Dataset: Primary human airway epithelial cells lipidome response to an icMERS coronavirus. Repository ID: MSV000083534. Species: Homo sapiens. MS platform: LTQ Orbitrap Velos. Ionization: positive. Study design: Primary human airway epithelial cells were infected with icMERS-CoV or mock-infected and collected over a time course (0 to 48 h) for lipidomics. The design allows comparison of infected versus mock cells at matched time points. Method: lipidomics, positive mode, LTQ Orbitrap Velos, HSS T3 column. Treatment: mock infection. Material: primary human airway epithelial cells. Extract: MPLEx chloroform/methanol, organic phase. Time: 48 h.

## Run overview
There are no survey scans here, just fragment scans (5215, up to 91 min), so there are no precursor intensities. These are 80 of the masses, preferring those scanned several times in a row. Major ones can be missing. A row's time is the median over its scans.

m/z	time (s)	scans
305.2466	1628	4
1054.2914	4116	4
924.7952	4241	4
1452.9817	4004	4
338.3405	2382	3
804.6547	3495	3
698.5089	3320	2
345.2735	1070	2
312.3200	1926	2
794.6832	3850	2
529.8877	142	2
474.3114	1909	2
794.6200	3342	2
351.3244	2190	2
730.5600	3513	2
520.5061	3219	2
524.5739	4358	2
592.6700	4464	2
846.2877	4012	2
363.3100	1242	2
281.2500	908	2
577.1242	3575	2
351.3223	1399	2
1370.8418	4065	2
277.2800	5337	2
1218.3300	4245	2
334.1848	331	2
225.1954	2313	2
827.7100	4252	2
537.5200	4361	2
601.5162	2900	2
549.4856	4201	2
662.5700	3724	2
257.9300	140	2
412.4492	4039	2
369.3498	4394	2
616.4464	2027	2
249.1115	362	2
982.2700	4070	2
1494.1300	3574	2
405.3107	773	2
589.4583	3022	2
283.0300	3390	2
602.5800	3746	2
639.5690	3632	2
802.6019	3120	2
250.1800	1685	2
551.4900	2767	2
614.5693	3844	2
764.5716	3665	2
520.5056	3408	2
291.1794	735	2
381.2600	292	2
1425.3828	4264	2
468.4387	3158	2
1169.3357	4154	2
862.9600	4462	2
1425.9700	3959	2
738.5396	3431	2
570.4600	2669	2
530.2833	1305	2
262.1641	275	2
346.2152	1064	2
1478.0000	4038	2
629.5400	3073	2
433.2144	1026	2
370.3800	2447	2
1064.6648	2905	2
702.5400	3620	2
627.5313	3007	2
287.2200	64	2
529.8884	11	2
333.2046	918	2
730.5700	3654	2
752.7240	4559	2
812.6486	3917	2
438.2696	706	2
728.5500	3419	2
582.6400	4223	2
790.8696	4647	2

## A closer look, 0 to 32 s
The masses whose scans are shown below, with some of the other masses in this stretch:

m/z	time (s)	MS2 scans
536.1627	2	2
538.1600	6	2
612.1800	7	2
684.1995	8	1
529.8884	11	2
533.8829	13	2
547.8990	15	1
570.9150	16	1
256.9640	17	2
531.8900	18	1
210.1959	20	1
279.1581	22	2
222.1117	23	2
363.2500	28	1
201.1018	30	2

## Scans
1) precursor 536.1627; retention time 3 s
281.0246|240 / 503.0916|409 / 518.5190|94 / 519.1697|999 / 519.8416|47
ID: Reads as siloxane background ion. This scan alone may not settle the call.

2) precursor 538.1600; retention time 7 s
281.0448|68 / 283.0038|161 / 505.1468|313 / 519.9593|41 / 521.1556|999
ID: Formula candidates: C25H27F3N3O5S+, score 0.49. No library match.

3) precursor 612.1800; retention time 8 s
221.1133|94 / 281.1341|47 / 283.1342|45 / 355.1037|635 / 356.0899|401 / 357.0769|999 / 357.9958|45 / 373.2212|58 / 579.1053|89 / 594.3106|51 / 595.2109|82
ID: Reads as siloxane background ion. This scan alone may not settle the call.

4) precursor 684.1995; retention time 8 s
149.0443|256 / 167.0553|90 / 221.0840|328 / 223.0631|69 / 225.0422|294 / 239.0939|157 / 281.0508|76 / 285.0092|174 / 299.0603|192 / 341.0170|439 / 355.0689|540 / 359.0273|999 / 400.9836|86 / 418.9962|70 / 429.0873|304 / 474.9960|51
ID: Reads as siloxane background ion.

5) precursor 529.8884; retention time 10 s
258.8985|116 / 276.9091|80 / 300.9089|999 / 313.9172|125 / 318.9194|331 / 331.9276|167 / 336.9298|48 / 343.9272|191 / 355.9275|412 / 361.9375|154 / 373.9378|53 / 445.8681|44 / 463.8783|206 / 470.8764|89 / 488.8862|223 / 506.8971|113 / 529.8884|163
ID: Reads as inorganic or metal-containing ion.

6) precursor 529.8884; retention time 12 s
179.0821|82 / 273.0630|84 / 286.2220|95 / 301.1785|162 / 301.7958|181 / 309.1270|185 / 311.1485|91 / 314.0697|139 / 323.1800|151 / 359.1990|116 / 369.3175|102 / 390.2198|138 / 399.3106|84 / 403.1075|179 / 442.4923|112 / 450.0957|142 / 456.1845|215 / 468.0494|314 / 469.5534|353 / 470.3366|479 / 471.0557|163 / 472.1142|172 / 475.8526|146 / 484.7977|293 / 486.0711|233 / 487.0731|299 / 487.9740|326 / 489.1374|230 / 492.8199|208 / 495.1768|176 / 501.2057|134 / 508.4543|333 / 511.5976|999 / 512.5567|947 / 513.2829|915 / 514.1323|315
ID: Reads as inorganic or metal-containing ion. This scan alone may not settle the call.

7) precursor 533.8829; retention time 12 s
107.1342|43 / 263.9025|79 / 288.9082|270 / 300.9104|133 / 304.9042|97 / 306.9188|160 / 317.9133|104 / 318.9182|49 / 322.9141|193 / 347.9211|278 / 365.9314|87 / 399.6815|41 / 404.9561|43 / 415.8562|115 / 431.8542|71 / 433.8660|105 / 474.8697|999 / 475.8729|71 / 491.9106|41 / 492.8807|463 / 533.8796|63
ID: Reads as inorganic or metal-containing ion.

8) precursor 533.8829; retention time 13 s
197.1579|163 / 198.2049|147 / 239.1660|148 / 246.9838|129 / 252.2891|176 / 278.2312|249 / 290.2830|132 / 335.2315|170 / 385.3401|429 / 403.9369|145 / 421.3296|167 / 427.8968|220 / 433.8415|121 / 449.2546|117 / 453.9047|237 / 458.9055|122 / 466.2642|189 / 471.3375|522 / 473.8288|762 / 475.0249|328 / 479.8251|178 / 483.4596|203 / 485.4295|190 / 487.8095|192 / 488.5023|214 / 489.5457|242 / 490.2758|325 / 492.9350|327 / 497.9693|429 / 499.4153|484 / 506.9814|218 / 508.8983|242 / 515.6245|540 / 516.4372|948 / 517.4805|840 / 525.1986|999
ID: Reads as inorganic or metal-containing ion. This scan alone may not settle the call.

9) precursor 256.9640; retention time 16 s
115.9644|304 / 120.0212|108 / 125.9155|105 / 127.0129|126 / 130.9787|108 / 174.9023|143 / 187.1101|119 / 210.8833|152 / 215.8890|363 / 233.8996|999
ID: Reads as inorganic or metal-containing ion.

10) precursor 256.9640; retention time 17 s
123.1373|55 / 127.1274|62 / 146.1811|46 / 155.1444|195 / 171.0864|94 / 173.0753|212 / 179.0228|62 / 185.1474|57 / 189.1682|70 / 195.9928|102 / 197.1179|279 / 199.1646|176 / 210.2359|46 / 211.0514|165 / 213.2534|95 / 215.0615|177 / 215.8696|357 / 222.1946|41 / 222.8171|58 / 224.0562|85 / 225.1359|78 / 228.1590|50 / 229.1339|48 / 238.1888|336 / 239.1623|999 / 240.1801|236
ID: Reads as inorganic or metal-containing ion. This scan alone may not settle the call.

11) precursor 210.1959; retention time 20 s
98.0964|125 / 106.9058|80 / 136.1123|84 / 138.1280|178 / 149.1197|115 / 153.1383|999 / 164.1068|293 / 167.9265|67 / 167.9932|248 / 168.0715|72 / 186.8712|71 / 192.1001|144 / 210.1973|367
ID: Ion formula probably C12H24N3+. The call may need more than this one scan.
Fragment ions: 98.0964 C6H12N+ | 136.1123 C9H14N+ loss of C3H10N2 | 138.1280 C9H16N+ loss of C3H8N2 | 149.1197 C10H15N+• | 153.1383 C9H17N2+ loss of C3H7N | 210.1973 C12H24N3+ (precursor)

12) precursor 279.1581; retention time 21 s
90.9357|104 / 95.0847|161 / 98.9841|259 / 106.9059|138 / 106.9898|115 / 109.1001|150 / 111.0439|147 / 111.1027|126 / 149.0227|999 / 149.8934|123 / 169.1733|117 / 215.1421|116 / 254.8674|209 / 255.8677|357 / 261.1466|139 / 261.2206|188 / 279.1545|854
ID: C16H23O4+; most likely C16H22O4 as [M+H]+. No structure assigned.

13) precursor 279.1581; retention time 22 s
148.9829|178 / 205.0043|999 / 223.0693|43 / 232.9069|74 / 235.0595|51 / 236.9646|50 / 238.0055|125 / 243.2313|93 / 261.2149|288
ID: Ion formula probably C16H23O4+. This scan alone may not settle the call. Some main peaks are unassigned, so the spectrum may be mixed.

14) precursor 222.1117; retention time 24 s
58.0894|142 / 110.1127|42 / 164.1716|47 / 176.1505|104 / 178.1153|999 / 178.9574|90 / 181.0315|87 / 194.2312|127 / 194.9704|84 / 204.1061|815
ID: Ion formula probably C12H16NO3+. Some main peaks are unassigned, so the spectrum may be mixed.

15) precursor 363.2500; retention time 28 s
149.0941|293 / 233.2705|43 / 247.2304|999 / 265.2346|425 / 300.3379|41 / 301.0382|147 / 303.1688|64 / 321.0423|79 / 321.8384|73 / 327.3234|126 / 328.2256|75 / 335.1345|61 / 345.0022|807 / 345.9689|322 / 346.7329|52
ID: Ion formula probably C22H35O4+. This scan alone may not settle the call. Some main peaks are unassigned, so the spectrum may be mixed.

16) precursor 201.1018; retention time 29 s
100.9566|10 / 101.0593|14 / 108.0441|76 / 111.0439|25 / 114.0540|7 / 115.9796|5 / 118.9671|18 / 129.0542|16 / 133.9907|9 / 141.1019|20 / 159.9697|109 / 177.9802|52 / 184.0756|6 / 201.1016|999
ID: Ion formula probably C12H13N2O+.

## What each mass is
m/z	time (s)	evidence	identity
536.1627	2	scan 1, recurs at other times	probably a siloxane background ion (perhaps background, or a peak's tail)
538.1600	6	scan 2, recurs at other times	unknown (perhaps background, or a peak's tail)
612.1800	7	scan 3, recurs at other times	probably a siloxane background ion (perhaps background, or a peak's tail)
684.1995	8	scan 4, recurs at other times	probably a siloxane background ion (perhaps background, or a peak's tail)
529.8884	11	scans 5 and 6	probably an inorganic or metal-containing ion
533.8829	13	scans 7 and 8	probably an inorganic or metal-containing ion
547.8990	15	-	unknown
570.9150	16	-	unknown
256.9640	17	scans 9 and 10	probably an inorganic or metal-containing ion
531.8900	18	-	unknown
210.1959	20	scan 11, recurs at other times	tentatively C12H24N3+ (perhaps background, or a peak's tail)
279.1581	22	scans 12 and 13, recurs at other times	probably C16H22O4 [M+H]+ (perhaps background, or a peak's tail)
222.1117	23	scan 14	tentatively C12H16NO3+ (the spectrum may be mixed)
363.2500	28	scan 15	tentatively C22H35O4+ (the spectrum may be mixed)
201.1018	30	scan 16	tentatively C12H13N2O+